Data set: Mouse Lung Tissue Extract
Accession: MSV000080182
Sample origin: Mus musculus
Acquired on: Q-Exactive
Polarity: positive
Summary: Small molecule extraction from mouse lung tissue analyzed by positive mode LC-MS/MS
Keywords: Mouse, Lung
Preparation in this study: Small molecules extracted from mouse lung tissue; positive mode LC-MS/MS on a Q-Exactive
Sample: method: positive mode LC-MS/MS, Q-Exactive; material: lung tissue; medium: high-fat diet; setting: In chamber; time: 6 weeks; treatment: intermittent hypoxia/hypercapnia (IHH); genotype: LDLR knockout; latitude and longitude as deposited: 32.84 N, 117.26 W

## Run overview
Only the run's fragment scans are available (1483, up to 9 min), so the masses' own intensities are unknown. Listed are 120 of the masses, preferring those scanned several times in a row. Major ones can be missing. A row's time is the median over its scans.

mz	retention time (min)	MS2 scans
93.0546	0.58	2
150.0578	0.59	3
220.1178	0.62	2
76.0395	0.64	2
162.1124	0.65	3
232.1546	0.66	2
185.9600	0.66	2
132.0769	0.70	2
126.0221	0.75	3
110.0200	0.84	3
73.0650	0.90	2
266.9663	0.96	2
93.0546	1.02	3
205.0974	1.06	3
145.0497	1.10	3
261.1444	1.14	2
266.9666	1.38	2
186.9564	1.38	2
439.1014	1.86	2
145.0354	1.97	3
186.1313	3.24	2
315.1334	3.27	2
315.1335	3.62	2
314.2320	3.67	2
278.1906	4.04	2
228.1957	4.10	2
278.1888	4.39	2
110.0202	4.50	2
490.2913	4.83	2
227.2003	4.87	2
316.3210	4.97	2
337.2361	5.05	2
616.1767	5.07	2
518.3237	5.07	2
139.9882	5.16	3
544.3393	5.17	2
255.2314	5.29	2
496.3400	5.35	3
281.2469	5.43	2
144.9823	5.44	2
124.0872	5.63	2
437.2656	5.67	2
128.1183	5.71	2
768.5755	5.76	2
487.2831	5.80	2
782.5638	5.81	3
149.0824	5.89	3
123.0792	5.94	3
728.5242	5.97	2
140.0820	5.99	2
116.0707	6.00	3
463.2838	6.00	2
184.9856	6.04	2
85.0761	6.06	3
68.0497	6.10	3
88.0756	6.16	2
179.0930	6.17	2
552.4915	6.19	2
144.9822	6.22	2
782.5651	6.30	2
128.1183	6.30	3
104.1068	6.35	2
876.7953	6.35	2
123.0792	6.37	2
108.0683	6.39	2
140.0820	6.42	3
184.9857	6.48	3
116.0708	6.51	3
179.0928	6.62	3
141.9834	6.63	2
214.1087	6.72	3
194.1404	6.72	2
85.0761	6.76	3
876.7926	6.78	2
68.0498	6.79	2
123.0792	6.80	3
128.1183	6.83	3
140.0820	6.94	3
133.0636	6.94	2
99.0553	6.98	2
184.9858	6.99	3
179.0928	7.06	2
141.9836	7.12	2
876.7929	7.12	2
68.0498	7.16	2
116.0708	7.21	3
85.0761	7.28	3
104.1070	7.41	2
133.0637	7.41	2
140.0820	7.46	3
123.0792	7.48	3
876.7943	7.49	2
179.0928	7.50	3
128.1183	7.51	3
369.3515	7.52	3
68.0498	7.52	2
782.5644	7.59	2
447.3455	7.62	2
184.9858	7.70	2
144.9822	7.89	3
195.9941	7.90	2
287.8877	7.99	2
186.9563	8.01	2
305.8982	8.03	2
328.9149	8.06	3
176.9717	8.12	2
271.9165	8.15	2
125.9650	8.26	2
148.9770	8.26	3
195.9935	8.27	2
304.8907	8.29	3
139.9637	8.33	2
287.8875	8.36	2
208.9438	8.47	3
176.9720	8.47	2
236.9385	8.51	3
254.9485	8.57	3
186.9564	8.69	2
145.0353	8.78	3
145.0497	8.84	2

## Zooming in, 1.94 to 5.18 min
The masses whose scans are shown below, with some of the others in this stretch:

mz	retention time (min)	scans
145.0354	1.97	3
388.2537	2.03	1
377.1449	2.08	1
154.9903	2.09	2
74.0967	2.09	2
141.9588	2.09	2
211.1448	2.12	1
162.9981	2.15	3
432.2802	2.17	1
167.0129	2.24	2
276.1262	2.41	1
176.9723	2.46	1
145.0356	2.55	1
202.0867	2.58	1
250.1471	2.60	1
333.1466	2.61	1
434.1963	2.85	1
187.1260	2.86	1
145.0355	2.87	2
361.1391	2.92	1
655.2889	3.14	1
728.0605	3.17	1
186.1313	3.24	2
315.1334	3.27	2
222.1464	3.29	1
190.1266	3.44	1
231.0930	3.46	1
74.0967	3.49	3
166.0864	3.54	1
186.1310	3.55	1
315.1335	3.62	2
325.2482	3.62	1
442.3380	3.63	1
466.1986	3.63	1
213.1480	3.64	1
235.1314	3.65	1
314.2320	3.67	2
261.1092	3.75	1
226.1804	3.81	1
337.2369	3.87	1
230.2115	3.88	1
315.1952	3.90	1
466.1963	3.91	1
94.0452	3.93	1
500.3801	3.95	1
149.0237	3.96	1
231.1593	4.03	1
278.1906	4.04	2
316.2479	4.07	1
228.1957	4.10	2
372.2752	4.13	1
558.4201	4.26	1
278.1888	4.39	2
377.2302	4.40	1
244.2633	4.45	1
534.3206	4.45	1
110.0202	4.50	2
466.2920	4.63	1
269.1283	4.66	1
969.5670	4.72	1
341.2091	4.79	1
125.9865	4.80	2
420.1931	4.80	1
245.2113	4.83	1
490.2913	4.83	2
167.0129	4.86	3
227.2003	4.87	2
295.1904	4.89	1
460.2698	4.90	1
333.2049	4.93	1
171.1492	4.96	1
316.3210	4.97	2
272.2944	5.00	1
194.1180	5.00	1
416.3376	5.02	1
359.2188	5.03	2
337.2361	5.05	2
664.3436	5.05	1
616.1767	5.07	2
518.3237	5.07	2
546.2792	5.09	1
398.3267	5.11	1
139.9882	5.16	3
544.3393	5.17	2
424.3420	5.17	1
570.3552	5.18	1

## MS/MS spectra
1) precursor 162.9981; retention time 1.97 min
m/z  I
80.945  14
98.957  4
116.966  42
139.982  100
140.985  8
Likely inorganic or metal-containing ion.

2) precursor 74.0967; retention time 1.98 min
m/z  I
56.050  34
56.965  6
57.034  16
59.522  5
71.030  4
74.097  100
Best ion formula, uncertain: C4H12N+.

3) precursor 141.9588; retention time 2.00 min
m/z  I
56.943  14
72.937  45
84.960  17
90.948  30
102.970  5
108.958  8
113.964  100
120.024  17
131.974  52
Likely inorganic or metal-containing ion.

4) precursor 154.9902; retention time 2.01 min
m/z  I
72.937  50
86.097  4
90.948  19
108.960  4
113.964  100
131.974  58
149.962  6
Likely inorganic or metal-containing ion.

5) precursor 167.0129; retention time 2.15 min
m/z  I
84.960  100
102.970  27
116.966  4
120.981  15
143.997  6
Likely inorganic or metal-containing ion.

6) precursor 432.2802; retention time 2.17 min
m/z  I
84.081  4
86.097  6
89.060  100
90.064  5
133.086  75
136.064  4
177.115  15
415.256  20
Likely Nonaethylene glycol, OCCOCCOCCOCCOCCOCCOCCOCCOCCO (C18H38O10, [M+NH4]+).
Possible structures for C18H38O10 [M+NH4]+ (probability):
Nonaethylene glycol, OCCOCCOCCOCCOCCOCCOCCOCCOCCO, p=0.86
other, p=0.14
Fragment ions:
415.256 C18H39O10+ (loss of NH3)
177.115 C11H15NO+•
133.086 C6H13O3+
89.060 C4H9O2+

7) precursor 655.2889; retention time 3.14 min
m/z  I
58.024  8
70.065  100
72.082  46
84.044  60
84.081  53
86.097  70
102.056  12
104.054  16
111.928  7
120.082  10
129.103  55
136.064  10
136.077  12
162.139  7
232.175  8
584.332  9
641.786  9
Fragments with one fitting formula: 136.077 C8H10NO+, 120.082 C8H10N+, 102.056 C4H8NO2+, 86.097 C5H12N+, 84.081 C5H10N+, 84.044 C4H6NO+, 72.082 C4H10N+, 70.065 C4H8N+.

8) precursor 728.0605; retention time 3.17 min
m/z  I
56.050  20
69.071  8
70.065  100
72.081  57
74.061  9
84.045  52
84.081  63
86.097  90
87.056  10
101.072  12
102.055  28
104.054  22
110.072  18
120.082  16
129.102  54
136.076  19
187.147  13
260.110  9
Fragments with one fitting formula: 102.055 C4H8NO2+, 101.072 C4H9N2O+, 87.056 C3H7N2O+, 86.097 C5H12N+, 84.081 C5H10N+, 84.045 C4H6NO+, 74.061 C3H8NO+, 72.081 C4H10N+, 70.065 C4H8N+, 69.071 C5H9+, 56.050 C3H6N+.

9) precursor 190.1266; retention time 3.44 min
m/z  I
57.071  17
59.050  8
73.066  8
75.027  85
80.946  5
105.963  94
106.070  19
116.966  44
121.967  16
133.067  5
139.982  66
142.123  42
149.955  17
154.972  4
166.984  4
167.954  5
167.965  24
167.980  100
Best ion formula, uncertain: C9H20NOS+. This spectrum alone may not be enough to confirm it. Some main peaks are unassigned, so the spectrum may be mixed.

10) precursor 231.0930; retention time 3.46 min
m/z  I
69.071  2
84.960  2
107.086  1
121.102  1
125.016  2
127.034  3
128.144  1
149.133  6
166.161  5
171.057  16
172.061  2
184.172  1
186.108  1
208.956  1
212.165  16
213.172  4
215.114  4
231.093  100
No confident match or formula.

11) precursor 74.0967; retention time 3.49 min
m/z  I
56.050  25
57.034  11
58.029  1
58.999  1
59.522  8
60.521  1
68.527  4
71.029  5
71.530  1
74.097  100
Best ion formula, uncertain: C4H12N+.

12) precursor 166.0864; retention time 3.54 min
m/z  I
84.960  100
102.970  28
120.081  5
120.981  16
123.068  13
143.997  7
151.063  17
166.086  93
Ion formula C9H12NO2+; adduct and structure open. Some main peaks are unassigned, so the spectrum may be mixed.

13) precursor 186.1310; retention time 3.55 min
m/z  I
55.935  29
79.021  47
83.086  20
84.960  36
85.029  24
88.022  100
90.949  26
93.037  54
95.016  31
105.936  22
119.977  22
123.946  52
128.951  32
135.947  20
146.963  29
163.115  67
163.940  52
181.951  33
Best ion formula, uncertain: C10H20NS+. Some main peaks are unassigned, so the spectrum may be mixed.

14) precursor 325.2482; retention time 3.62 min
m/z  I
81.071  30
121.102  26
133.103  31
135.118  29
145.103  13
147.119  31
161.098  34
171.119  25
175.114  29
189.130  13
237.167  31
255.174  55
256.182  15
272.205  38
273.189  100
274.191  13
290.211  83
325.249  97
Best ion formula, uncertain: C18H33N2O3+. This spectrum alone may not be enough to confirm it. Some main peaks are unassigned, so the spectrum may be mixed.

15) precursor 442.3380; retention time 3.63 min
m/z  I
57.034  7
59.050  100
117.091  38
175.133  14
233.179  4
Likely PPG (7), CC(O)COC(C)COC(C)COC(C)COC(C)COC(C)COC(C)CO (C21H44O8, [M+NH4]+).
Possible structures for C21H44O8 [M+NH4]+ (probability):
PPG (7), CC(O)COC(C)COC(C)COC(C)COC(C)COC(C)COC(C)CO, p=0.86
CC(O)COCC(C)OCC(C)OCC(C)OCC(C)OCC(C)OCC(C)O, p=0.03
other, p=0.11
Fragment ions:
175.133 C9H19O3+
117.091 C6H13O2+
59.050 C3H7O+
57.034 C3H5O+

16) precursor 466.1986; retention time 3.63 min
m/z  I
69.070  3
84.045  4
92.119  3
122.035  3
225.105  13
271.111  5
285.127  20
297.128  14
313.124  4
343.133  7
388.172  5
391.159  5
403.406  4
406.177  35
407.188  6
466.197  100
Likely formula C25H27N3O6 ([M+H]+, ion C25H28N3O6+). Class: Tetrapyrroles and derivatives.
Possible structures for C25H27N3O6 [M+H]+ (probability):
Uroerythrin, C=CC1=C(C)C(=O)N=C1C=c1[nH]c(=Cc2[nH]c(O)c(C)c2CCC(=O)O)c(CCC(=O)O)c1C, p=0.33
C=CC1=C(C)C(=Cc2[nH]c(C=C3NC(=O)C(C)=C3CCC(=O)O)c(CCC(=O)O)c2C)NC1=O, p=0.31
other, p=0.36
Fragment ions:
466.197 C25H28N3O6+ (precursor)
406.177 C23H24N3O4+ (loss of C2H4O2)
343.133 C23H19O3+ (loss of C2H9N3O3)
313.124 C22H17O2+ (loss of C3H11N3O4)
297.128 C22H17O+ (loss of C3H11N3O5)
285.127 C21H17O+ (loss of C4H11N3O5)
271.111 C20H15O+ (loss of C5H13N3O5)
122.035 C5H4N3O+
84.045 C4H6NO+
69.070 C5H9+

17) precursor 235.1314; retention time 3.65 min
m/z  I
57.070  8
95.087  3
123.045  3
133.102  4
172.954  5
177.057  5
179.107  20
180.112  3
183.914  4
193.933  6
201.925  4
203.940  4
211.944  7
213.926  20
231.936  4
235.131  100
Ion formula C12H20NaO3+; adduct and structure open. Another ion of the same compound would help confirm this.

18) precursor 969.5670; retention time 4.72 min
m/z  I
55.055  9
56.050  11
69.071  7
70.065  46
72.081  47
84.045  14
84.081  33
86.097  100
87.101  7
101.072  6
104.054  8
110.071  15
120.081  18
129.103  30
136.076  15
Fragments with one fitting formula: 120.081 C8H10N+, 101.072 C4H9N2O+, 86.097 C5H12N+, 84.081 C5H10N+, 84.045 C4H6NO+, 72.081 C4H10N+, 70.065 C4H8N+, 69.071 C5H9+, 56.050 C3H6N+, 55.055 C4H7+.

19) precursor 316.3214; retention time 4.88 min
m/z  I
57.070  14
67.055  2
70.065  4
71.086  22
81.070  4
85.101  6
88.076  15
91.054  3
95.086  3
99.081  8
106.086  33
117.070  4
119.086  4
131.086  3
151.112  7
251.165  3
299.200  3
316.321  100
Best ion formula, uncertain: C19H42NO2+. A better scan would help confirm this.
Fragment ions:
316.321 C19H42NO2+ (precursor)
99.081 C6H11O+
95.086 C7H11+
85.101 C6H13+
81.070 C6H9+
71.086 C5H11+
67.055 C5H7+
57.070 C4H9+

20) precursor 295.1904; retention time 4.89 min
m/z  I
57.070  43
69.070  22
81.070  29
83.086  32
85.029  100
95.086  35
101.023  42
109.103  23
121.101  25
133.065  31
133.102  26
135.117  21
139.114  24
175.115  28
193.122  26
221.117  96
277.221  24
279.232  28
Ion formula C17H27O4+; adduct and structure open. A better scan would help confirm this.
Fragment ions:
221.117 C13H17O3+ (loss of C4H10O)
193.122 C12H17O2+ (loss of C5H10O2)
135.117 C10H15+ (loss of C7H12O4)
133.102 C10H13+ (loss of C7H14O4)
133.065 C9H9O+ (loss of C8H18O3)
121.101 C9H13+ (loss of C8H14O4)
109.103 C8H13+ (loss of C9H14O4)
101.023 C4H5O3+ (loss of C13H22O)
95.086 C7H11+
85.029 C4H5O2+
83.086 C6H11+
81.070 C6H9+
69.070 C5H9+
57.070 C4H9+

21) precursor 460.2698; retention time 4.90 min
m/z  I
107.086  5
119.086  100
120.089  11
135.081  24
Fragments with one fitting formula: 119.086 C9H11+. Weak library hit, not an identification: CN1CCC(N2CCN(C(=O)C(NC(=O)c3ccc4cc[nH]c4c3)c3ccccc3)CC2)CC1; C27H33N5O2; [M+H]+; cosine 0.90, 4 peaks.

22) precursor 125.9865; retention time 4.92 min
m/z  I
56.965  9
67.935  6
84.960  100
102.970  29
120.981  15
Probably not a sample metabolite as such: calcium adduct ion, CaC3H4NO2+.

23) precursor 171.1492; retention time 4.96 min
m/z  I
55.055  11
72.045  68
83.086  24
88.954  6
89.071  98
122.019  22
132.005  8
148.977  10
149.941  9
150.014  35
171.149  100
Tentatively 3-Cyclohexyl-1,1-dimethylurea, CN(C)C(=O)NC1CCCCC1 (C9H18N2O, [M+H]+).
Possible structures for C9H18N2O [M+H]+ (probability):
3-Cyclohexyl-1,1-dimethylurea, CN(C)C(=O)NC1CCCCC1, p=0.62
other, p=0.38
Fragment ions:
171.149 C9H19N2O+ (precursor)
89.071 C3H9N2O+ (loss of C6H10)
83.086 C6H11+ (loss of C3H8N2O)
72.045 C3H6NO+ (loss of C6H13N)
55.055 C4H7+ (loss of C5H12N2O)

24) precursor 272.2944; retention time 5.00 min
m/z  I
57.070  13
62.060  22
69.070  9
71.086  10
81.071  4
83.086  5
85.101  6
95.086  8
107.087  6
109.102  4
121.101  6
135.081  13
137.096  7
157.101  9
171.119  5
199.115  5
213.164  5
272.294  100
Best ion formula, uncertain: C17H38NO+. A better scan would help confirm this.

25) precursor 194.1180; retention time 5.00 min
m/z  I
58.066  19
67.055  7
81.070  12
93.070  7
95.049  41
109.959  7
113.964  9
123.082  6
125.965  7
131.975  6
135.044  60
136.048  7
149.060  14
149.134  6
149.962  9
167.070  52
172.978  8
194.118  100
Likely formula C11H15NO2 ([M+H]+, ion C11H16NO2+). A better scan would help confirm this.
Fragment ions:
194.118 C11H16NO2+ (precursor)
149.060 C9H9O2+ (loss of C2H7N)
135.044 C8H7O2+ (loss of C3H9N)
95.049 C6H7O+ (loss of C5H9NO)
93.070 C7H9+ (loss of C4H7NO2)
81.070 C6H9+ (loss of C5H7NO2)
67.055 C5H7+ (loss of C6H9NO2)
58.066 C3H8N+ (loss of C8H8O2)

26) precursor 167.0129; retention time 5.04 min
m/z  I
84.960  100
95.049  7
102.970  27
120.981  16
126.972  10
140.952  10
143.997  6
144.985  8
Likely inorganic or metal-containing ion.

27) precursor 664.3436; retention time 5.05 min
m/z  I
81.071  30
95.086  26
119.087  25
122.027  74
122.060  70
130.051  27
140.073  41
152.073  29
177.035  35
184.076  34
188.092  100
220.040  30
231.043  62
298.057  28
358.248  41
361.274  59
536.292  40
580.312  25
Likely formula C31H54NO12P ([M+H]+, ion C31H55NO12P+). A better scan would help confirm this.
Possible structures for C31H54NO12P [M+H]+ (probability):
CCCCCC=CCC=CCC=CCC=CCCCC(=O)OC(CO)COP(=O)(O)OCCNCC1(O)OCC(O)C(O)C1O (in silico), p=0.10
CCCCCC=CCC=CCC=CCC=CCCCC(=O)OCC(O)COP(=O)(O)OCCNCC1(O)OCC(O)C(O)C1O (in silico), p=0.05
other, p=0.85
Fragment ions:
361.274 C23H37O3+
358.248 C19H37NO3P+
298.057 C12H12NO8+
188.092 C8H14NO4+
184.076 C12H10NO+
122.060 C7H8NO+
95.086 C7H11+
81.071 C6H9+

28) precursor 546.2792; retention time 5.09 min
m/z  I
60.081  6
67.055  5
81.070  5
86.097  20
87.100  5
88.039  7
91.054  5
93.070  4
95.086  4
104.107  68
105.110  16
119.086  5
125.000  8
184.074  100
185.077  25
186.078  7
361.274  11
Tentatively the lipid LPS 20:4 (C26H44NO9P, [M+H]+).
Fragment ions:
361.274 C23H37O3+ (loss of C3H8NO6P)
184.074 C5H15NO4P+
125.000 C2H6O4P+
119.086 C9H11+
104.107 C5H14NO+
95.086 C7H11+
93.070 C7H9+
91.054 C7H7+
88.039 C3H6NO2+
86.097 C5H12N+
81.070 C6H9+
67.055 C5H7+
60.081 C3H10N+

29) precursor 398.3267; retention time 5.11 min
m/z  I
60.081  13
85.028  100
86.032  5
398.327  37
Best ion formula, uncertain: C23H44NO4+.
Fragment ions:
398.327 C23H44NO4+ (precursor)
85.028 C4H5O2+
60.081 C3H10N+

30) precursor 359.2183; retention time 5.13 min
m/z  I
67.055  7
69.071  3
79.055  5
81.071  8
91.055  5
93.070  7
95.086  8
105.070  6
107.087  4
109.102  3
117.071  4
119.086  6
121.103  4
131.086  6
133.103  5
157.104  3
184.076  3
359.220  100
Fragments with one fitting formula: 131.086 C10H11+, 119.086 C9H11+, 109.102 C8H13+, 107.087 C8H11+, 105.070 C8H9+, 95.086 C7H11+, 93.070 C7H9+, 91.055 C7H7+, 81.071 C6H9+, 79.055 C6H7+, 69.071 C5H9+, 67.055 C5H7+.

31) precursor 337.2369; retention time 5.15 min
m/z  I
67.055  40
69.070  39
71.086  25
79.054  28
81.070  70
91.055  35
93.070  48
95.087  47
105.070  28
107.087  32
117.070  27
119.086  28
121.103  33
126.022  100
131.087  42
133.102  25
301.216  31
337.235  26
Likely formula C20H32O4 ([M+H]+, ion C20H33O4+).
Fragment ions:
337.235 C20H33O4+ (precursor)
301.216 C20H29O2+ (loss of 2 H2O)
133.102 C10H13+
119.086 C9H11+
117.070 C9H9+
107.087 C8H11+
105.070 C8H9+
95.087 C7H11+
93.070 C7H9+
91.055 C7H7+
81.070 C6H9+
79.054 C6H7+
71.086 C5H11+
69.070 C5H9+
67.055 C5H7+

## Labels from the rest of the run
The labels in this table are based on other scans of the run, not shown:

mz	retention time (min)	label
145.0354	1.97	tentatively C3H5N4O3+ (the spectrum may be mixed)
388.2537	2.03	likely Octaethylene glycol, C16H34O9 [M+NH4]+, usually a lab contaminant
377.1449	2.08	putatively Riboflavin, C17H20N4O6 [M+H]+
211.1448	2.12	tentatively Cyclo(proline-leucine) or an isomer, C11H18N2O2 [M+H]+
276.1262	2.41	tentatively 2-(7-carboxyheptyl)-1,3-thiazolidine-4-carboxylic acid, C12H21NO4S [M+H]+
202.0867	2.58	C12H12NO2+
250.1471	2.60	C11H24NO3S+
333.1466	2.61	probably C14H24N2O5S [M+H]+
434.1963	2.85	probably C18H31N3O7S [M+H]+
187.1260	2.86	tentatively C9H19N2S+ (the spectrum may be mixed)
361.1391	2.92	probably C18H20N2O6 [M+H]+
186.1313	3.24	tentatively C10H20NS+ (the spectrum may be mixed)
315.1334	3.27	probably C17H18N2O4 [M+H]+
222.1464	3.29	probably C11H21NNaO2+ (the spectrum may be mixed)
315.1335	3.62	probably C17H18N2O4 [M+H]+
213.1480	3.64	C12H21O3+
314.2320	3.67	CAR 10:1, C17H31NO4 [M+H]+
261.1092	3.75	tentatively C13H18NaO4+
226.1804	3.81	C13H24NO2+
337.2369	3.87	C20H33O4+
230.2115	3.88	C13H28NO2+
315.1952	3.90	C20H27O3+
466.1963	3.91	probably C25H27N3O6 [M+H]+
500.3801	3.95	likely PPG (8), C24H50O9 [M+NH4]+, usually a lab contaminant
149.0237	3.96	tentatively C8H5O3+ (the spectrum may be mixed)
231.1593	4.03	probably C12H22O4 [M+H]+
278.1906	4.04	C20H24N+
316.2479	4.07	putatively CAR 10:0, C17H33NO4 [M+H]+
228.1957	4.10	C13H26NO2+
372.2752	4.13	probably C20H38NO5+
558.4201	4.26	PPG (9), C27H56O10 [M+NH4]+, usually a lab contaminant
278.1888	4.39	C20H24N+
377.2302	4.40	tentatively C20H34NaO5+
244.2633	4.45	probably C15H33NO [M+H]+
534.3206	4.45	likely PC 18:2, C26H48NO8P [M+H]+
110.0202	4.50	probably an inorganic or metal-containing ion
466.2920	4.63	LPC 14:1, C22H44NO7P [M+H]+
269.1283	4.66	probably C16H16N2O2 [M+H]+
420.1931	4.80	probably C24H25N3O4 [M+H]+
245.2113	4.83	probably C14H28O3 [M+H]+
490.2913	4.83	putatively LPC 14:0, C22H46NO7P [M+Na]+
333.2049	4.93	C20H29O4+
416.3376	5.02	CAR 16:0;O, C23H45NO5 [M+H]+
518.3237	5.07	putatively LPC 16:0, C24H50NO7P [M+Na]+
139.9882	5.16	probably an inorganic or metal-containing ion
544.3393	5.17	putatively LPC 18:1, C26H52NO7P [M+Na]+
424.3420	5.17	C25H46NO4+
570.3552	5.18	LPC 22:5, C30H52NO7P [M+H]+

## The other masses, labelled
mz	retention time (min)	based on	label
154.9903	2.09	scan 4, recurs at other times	probably an inorganic or metal-containing ion (perhaps background, or a peak's tail)
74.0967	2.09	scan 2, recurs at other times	tentatively C4H12N+ (perhaps background, or a peak's tail)
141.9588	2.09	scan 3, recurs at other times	probably an inorganic or metal-containing ion (perhaps background, or a peak's tail)
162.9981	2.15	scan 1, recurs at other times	probably an inorganic or metal-containing ion (perhaps background, or a peak's tail)
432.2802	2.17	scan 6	likely Nonaethylene glycol, C18H38O10 [M+NH4]+, usually a lab contaminant
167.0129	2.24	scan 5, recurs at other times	probably an inorganic or metal-containing ion (perhaps background, or a peak's tail)
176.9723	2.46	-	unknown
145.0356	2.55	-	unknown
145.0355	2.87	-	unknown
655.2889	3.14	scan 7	unknown
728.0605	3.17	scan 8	unknown
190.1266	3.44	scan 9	tentatively C9H20NOS+ (the spectrum may be mixed)
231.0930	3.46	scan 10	unknown
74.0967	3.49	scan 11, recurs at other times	tentatively C4H12N+ (perhaps background, or a peak's tail)
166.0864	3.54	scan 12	probably C9H12NO2+ (the spectrum may be mixed)
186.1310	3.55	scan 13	tentatively C10H20NS+ (the spectrum may be mixed)
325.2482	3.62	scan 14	tentatively C18H33N2O3+ (the spectrum may be mixed)
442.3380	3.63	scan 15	likely PPG (7), C21H44O8 [M+NH4]+, usually a lab contaminant
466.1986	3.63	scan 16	probably C25H27N3O6 [M+H]+
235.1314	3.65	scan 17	probably C12H20NaO3+
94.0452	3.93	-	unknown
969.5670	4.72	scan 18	unknown
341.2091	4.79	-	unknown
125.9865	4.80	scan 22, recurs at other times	probably a calcium adduct ion (perhaps background, or a peak's tail)
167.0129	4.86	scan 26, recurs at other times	probably an inorganic or metal-containing ion (perhaps background, or a peak's tail)
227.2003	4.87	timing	probably [M+H-H2O]+ of the molecule that gives 245.2113 (C14H28O3)
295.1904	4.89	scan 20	probably C17H27O4+
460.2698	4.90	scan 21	unknown
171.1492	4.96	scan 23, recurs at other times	tentatively 3-Cyclohexyl-1,1-dimethylurea, C9H18N2O [M+H]+ (perhaps background, or a peak's tail)
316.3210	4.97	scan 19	tentatively C19H42NO2+
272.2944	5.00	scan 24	tentatively C17H38NO+
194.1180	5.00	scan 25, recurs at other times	probably C11H15NO2 [M+H]+ (perhaps background, or a peak's tail)
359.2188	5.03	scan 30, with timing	probably [M+Na]+ of the molecule that gives 337.2361 (C20H32O4)
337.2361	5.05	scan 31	probably C20H32O4 [M+H]+
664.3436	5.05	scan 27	probably C31H54NO12P [M+H]+
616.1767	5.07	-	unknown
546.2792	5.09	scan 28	tentatively LPS 20:4, C26H44NO9P [M+H]+
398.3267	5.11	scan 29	tentatively C23H44NO4+

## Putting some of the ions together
- At 4.83 min, 2 masses probably come from one molecule, C14H28O3: 245.2113 [M+H]+ and 227.2003 [M+H-H2O]+.
- At 5.05 min, 2 masses probably come from one molecule, C20H32O4: 337.2361 [M+H]+ and 359.2188 [M+Na]+.